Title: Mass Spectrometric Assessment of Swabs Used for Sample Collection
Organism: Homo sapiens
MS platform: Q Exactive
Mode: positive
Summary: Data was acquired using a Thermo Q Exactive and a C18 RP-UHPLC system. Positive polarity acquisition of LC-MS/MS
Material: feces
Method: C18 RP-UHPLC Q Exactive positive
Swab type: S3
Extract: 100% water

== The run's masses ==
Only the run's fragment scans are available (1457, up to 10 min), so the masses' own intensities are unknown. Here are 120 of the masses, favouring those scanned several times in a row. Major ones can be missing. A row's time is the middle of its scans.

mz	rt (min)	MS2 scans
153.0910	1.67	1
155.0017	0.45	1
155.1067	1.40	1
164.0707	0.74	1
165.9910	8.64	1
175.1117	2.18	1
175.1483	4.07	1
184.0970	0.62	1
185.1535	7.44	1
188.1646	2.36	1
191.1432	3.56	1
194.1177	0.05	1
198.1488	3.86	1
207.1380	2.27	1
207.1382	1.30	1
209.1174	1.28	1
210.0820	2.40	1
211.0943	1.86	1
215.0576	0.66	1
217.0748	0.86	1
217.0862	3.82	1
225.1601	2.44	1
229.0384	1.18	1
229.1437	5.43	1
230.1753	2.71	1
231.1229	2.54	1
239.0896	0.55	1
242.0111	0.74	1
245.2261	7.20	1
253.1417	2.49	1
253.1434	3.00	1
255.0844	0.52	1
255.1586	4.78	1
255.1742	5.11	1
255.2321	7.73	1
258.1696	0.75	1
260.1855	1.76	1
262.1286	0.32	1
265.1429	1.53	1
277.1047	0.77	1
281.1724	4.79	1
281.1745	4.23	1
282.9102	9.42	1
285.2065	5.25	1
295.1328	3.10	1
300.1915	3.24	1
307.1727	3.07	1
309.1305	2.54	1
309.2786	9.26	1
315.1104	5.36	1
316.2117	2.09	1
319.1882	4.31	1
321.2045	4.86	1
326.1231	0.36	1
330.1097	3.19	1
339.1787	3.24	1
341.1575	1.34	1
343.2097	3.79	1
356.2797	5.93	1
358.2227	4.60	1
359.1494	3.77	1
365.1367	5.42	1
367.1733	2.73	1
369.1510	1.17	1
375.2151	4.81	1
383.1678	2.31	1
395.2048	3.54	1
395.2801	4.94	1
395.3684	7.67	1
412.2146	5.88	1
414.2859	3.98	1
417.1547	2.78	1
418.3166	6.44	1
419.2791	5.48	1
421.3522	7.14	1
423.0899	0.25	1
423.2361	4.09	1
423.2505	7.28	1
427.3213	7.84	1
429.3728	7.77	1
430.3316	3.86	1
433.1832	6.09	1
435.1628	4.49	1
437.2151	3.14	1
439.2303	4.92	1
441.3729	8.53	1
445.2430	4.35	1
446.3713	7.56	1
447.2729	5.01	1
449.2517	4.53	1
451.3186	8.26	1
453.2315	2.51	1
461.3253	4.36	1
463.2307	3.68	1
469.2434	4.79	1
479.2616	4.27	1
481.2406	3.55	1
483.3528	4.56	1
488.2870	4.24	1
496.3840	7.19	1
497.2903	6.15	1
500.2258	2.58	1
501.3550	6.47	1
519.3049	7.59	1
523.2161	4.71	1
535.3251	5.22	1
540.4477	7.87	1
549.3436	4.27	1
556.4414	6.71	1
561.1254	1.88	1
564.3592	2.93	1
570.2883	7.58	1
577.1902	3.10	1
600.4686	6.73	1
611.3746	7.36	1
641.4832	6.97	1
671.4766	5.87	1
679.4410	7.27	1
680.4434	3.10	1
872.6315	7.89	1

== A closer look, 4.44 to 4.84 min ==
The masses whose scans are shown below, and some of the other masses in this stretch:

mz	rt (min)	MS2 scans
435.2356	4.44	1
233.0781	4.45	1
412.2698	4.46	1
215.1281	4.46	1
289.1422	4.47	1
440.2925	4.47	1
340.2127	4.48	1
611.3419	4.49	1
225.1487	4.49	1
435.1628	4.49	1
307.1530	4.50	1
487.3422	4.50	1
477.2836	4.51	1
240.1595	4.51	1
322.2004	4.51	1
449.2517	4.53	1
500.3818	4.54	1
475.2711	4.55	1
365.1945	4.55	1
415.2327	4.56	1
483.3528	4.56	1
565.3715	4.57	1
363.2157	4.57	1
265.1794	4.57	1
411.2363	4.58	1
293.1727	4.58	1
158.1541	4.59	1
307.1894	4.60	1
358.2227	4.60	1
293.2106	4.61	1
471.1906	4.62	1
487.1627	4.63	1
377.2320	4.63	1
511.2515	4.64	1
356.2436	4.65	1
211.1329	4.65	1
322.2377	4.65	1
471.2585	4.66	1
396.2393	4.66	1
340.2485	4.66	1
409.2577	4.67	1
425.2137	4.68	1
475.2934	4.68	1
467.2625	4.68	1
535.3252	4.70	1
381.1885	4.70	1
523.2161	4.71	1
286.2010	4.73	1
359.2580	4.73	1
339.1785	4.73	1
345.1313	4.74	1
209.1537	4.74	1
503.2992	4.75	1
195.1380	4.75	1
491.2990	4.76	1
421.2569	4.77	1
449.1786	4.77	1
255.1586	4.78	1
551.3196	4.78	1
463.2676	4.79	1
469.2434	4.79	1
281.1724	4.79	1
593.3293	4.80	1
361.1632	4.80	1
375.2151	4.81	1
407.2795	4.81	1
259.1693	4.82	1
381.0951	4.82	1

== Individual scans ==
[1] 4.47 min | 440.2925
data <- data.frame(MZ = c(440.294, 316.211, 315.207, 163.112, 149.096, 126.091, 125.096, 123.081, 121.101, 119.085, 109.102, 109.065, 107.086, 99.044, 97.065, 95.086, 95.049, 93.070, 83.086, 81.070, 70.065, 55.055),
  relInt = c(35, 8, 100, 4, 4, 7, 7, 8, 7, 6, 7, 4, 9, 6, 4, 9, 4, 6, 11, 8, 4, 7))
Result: Low-mass fragments fit 123.081 C8H11O+, 107.086 C8H11+, 95.086 C7H11+, 83.086 C6H11+, 81.070 C6H9+.

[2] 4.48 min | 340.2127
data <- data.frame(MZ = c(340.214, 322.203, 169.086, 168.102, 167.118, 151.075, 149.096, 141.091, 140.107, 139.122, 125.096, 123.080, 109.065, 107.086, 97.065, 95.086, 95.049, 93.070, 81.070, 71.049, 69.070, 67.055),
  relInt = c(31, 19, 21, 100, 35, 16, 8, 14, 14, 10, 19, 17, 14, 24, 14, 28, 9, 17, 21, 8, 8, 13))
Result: Ion formula probably C18H30NO5+.

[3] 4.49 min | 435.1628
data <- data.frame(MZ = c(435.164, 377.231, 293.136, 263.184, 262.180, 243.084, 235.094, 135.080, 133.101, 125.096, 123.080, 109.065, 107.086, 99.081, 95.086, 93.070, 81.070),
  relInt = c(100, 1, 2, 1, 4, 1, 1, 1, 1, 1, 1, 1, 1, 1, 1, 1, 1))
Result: Ion formula probably C20H28NaO9+. A better scan would help confirm this.

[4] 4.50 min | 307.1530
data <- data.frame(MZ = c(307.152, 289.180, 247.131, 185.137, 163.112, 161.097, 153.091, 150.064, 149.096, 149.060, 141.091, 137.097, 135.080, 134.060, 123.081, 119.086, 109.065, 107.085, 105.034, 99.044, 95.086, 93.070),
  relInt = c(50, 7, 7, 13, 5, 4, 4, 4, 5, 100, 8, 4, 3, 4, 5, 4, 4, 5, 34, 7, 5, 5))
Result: Ion formula probably C15H24NaO5+. Another ion of the same compound would help confirm this.

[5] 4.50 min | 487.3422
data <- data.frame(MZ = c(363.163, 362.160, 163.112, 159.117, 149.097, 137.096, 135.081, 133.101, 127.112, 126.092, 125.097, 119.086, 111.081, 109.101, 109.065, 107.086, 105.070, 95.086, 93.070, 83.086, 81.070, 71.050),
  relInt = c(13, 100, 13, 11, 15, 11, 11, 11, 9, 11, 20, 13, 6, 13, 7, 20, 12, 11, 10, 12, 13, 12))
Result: The ion is C30H47O5+.

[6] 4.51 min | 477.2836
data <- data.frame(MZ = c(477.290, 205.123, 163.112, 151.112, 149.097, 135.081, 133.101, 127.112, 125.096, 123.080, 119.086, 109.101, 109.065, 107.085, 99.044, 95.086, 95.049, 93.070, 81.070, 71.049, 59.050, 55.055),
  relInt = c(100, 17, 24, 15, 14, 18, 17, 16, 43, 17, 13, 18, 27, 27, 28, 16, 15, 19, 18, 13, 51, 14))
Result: Low-mass fragments fit 125.096 C8H13O+, 109.065 C7H9O+, 107.085 C8H11+, 99.044 C5H7O2+, 59.050 C3H7O+.

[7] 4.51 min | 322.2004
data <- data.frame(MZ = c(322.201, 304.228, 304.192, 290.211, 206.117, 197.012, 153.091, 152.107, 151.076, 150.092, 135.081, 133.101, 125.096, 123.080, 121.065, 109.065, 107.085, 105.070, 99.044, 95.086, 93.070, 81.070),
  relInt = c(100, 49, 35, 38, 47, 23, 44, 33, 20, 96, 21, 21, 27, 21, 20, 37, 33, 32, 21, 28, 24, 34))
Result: Ion formula probably C18H28NO4+.

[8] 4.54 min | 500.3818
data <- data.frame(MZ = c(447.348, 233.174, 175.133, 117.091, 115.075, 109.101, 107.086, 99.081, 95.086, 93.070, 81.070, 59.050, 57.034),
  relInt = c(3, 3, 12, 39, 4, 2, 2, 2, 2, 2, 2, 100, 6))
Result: Likely PPG (8), CC(O)COC(C)COC(C)COC(C)COC(C)COC(C)COC(C)COC(C)CO (C24H50O9, [M+NH4]+). Likely class: Organooxygen compounds.
Possible structures for C24H50O9 [M+NH4]+ (probability):
- 0.72 PPG (8), CC(O)COC(C)COC(C)COC(C)COC(C)COC(C)COC(C)COC(C)CO
- 0.06 CC(O)COC(C)COC(C)COC(C)COCC(C)OCC(C)OCC(C)OCC(C)O
- 0.22 not listed

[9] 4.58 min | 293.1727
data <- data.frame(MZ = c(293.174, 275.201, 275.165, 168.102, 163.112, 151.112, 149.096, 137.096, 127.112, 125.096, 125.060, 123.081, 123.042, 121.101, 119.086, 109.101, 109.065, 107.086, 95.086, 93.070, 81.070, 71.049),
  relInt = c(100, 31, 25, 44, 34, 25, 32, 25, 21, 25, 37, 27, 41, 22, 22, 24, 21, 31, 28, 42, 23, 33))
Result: Ion formula probably C15H26NaO4+. A better scan would help confirm this.

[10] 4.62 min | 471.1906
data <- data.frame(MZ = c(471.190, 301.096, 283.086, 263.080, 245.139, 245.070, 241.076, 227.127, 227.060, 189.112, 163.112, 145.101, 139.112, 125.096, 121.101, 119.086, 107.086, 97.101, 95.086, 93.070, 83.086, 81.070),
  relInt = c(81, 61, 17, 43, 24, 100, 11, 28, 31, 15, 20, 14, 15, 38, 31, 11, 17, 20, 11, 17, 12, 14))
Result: Tentative formulas, best first: C19H37O9P2+ 0.24. Low-mass fragments fit 163.112 C11H15O+, 125.096 C8H13O+, 121.101 C9H13+, 107.086 C8H11+, 97.101 C7H13+.

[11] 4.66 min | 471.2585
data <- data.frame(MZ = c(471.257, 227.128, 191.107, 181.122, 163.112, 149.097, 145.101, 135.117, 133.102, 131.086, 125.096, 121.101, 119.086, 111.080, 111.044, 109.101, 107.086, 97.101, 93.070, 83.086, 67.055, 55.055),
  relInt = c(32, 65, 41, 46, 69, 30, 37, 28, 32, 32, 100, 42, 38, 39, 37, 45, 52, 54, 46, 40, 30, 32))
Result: Ion formula probably C24H39O9+.

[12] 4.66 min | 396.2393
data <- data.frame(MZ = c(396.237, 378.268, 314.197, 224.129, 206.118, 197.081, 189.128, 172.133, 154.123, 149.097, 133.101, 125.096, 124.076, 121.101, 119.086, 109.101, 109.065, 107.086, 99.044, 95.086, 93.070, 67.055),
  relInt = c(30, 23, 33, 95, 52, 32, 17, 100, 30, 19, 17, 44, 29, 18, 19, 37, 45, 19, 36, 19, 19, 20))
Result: Tentative formulas, best first: C21H34NO6+ 0.36. Low-mass fragments fit 172.133 C9H18NO2+, 125.096 C8H13O+, 109.101 C8H13+, 109.065 C7H9O+, 99.044 C5H7O2+.

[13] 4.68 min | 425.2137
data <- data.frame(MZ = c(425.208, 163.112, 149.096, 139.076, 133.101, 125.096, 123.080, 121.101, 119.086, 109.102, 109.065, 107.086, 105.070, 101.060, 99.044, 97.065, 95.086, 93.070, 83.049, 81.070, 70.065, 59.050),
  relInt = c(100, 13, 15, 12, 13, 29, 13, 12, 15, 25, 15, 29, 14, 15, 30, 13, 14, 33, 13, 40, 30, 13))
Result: Tentative formulas, best first: C17H33N2O10+ 0.27. Low-mass fragments fit 107.086 C8H11+, 99.044 C5H7O2+, 93.070 C7H9+, 81.070 C6H9+, 70.065 C4H8N+. Commonly read as 70.065 (proline immonium), though other structures fit.

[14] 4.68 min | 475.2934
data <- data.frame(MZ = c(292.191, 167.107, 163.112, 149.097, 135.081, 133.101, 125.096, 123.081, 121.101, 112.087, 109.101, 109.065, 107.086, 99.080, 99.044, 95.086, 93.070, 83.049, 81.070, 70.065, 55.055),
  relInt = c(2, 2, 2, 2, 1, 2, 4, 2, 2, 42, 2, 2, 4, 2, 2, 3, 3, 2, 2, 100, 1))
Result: Low-mass fragments fit 112.087 C5H10N3+, 70.065 C4H8N+. Commonly read as 70.065 (proline immonium), though other structures fit.

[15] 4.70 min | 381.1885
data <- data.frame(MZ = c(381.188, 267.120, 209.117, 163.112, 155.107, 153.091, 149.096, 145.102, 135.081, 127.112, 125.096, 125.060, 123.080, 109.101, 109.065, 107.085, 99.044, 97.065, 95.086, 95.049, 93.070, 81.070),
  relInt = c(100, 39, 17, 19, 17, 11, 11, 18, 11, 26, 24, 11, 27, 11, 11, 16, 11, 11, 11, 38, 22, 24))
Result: Ion C18H30NaO7+, likely [M+Na]+ of C18H30O7; structure open. A better scan would help confirm this.

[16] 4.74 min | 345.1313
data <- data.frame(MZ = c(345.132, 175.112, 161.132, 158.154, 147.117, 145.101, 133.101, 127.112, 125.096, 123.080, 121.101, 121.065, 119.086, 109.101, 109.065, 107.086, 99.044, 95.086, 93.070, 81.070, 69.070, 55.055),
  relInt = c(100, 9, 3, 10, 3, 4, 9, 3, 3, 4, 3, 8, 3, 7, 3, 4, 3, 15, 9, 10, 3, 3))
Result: Ion formula probably C17H22NaO6+.

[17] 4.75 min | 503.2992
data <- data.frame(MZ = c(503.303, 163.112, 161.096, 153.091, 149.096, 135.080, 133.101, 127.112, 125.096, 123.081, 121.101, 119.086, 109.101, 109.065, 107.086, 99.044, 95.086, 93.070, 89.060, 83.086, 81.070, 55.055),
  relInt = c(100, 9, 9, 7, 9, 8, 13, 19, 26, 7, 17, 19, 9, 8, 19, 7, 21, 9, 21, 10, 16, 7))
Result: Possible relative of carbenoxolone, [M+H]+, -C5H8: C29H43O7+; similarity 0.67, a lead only. Tentative formulas, best first: C29H43O7+ 0.46. Low-mass fragments fit 125.096 C8H13O+, 119.086 C9H11+, 107.086 C8H11+, 95.086 C7H11+, 89.060 C4H9O2+. Commonly read as 89.060 (polyethylene glycol unit), though other structures fit.

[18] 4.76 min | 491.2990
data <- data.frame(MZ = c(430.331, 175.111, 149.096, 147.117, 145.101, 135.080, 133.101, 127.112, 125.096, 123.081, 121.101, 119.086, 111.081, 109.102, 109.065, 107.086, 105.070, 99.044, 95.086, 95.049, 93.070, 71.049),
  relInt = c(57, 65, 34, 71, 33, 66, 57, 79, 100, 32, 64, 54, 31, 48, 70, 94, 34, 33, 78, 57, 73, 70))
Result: Low-mass fragments fit 127.112 C8H15O+, 125.096 C8H13O+, 107.086 C8H11+, 95.086 C7H11+, 93.070 C7H9+.

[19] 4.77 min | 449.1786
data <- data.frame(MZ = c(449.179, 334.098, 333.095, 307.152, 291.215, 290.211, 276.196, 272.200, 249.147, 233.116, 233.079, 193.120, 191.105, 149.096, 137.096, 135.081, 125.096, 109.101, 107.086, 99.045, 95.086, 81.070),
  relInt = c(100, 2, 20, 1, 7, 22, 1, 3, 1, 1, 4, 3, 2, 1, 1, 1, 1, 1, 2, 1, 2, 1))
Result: Ion formula probably C21H30NaO9+. A better scan would help confirm this.

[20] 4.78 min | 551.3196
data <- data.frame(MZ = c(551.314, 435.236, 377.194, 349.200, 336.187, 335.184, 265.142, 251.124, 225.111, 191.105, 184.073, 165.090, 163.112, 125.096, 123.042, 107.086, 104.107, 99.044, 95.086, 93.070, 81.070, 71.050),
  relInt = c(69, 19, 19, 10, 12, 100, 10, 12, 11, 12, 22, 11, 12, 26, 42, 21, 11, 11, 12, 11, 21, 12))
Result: Low-mass fragments fit 125.096 C8H13O+, 107.086 C8H11+, 95.086 C7H11+, 81.070 C6H9+, 71.050 C4H7O+.

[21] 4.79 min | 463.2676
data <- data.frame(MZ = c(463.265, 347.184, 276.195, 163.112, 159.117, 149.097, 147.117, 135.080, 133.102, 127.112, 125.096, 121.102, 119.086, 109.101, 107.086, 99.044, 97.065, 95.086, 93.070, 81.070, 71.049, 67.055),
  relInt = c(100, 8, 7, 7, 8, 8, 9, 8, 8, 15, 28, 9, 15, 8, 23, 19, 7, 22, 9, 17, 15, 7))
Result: Ion formula probably C24H40NaO7+. Another ion of the same compound would help confirm this.

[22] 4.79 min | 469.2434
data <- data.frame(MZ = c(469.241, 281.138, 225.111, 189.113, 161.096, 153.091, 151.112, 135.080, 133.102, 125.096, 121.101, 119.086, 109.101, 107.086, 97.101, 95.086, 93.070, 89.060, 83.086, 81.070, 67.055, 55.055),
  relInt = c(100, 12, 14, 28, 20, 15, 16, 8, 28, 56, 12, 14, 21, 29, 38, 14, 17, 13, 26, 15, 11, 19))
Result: Ion formula probably C22H38NaO9+.

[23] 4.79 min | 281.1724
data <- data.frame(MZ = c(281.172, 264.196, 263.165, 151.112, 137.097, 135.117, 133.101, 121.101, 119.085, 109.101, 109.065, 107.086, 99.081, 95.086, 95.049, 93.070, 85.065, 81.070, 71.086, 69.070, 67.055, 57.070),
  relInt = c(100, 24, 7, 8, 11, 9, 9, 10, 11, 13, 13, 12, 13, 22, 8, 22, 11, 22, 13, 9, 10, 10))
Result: The ion is C14H26NaO4+. A better scan would help confirm this.
Possible structures for C14H26O4 [M+Na]+ (probability):
- 0.14 Tetradecanedioic acid, O=C(O)CCCCCCCCCCCCC(=O)O
- 0.86 not listed

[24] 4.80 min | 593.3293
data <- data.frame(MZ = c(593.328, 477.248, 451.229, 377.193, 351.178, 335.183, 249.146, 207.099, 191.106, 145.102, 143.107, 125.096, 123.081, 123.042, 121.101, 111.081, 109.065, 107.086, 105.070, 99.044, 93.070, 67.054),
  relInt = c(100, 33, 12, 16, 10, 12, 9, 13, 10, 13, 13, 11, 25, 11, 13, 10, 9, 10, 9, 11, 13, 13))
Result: Tentative formulas, best first: C30H50NaO10+ 0.21. Low-mass fragments fit 145.102 C11H13+, 143.107 C8H15O2+, 123.081 C8H11O+, 121.101 C9H13+, 93.070 C7H9+.

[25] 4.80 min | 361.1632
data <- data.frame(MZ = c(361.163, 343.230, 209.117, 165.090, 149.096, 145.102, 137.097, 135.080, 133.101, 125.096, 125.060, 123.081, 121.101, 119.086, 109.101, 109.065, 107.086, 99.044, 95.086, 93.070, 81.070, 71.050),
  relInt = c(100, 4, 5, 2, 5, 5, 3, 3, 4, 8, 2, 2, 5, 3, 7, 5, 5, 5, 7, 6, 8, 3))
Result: Ion C18H26NaO6+, likely [M+Na]+ of C18H26O6; structure open. A better scan would help confirm this.

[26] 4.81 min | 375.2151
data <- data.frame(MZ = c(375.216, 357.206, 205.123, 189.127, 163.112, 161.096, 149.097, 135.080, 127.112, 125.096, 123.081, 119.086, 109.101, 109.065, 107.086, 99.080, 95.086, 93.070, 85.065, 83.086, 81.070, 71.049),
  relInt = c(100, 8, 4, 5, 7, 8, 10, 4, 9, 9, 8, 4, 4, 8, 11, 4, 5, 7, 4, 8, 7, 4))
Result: Ion formula probably C20H32NaO5+.

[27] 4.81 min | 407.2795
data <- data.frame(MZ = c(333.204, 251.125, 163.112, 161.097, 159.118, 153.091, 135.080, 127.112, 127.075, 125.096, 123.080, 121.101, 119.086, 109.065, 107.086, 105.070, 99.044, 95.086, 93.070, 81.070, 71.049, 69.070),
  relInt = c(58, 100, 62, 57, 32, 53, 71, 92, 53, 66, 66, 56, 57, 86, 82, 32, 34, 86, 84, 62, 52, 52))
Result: Ion C24H39O5+, likely [M+H]+ of C24H38O5; structure open.

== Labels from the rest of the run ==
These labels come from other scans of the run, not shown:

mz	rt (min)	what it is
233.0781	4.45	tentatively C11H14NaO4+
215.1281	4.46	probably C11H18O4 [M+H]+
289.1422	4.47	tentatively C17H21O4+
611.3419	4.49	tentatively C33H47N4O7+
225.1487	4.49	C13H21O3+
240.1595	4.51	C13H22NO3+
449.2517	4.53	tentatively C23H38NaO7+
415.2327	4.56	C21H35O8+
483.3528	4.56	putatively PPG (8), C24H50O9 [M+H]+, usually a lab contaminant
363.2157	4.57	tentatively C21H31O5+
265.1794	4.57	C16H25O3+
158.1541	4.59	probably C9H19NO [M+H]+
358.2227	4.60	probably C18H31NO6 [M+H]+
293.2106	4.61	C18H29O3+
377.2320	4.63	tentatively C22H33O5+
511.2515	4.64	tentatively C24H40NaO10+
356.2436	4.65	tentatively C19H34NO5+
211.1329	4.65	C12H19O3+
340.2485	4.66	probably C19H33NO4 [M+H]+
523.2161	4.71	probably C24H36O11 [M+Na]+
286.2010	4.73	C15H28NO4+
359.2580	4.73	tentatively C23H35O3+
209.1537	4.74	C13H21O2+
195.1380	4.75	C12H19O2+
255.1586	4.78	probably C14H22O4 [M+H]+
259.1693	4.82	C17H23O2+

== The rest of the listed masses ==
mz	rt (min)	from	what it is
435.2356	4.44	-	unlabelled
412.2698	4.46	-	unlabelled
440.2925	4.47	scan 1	unlabelled
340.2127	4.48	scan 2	tentatively C18H30NO5+
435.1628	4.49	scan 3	tentatively C20H28NaO9+
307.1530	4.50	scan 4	tentatively C15H24NaO5+
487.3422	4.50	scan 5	C30H47O5+
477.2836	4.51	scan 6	unlabelled
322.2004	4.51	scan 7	tentatively C18H28NO4+
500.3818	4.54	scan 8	likely PPG (8), C24H50O9 [M+NH4]+, usually a lab contaminant
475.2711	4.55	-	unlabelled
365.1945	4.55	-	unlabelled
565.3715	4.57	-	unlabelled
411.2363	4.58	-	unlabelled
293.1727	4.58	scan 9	tentatively C15H26NaO4+
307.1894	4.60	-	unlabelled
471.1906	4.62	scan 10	unlabelled
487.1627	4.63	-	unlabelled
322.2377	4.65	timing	probably [M+H-H2O]+ of the molecule that gives 340.2485 (C19H33NO4)
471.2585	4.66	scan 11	tentatively C24H39O9+
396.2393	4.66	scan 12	unlabelled
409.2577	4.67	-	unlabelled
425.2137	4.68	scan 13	unlabelled
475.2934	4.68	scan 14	unlabelled
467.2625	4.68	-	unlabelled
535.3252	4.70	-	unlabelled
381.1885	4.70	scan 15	probably C18H30O7 [M+Na]+
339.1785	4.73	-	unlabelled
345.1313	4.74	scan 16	tentatively C17H22NaO6+
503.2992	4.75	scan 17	unlabelled
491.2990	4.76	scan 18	unlabelled
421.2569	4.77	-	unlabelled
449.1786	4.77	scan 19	tentatively C21H30NaO9+
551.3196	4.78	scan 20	unlabelled
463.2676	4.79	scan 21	tentatively C24H40NaO7+
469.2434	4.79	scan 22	tentatively C22H38NaO9+
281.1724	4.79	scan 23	probably C14H26NaO4+
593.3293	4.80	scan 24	unlabelled
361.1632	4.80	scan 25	probably C18H26O6 [M+Na]+
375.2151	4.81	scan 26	tentatively C20H32NaO5+
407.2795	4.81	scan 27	probably C24H38O5 [M+H]+
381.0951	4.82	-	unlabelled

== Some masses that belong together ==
- At 4.66 min, 2 masses probably come from one molecule, C19H33NO4: 340.2485 [M+H]+ and 322.2377 [M+H-H2O]+.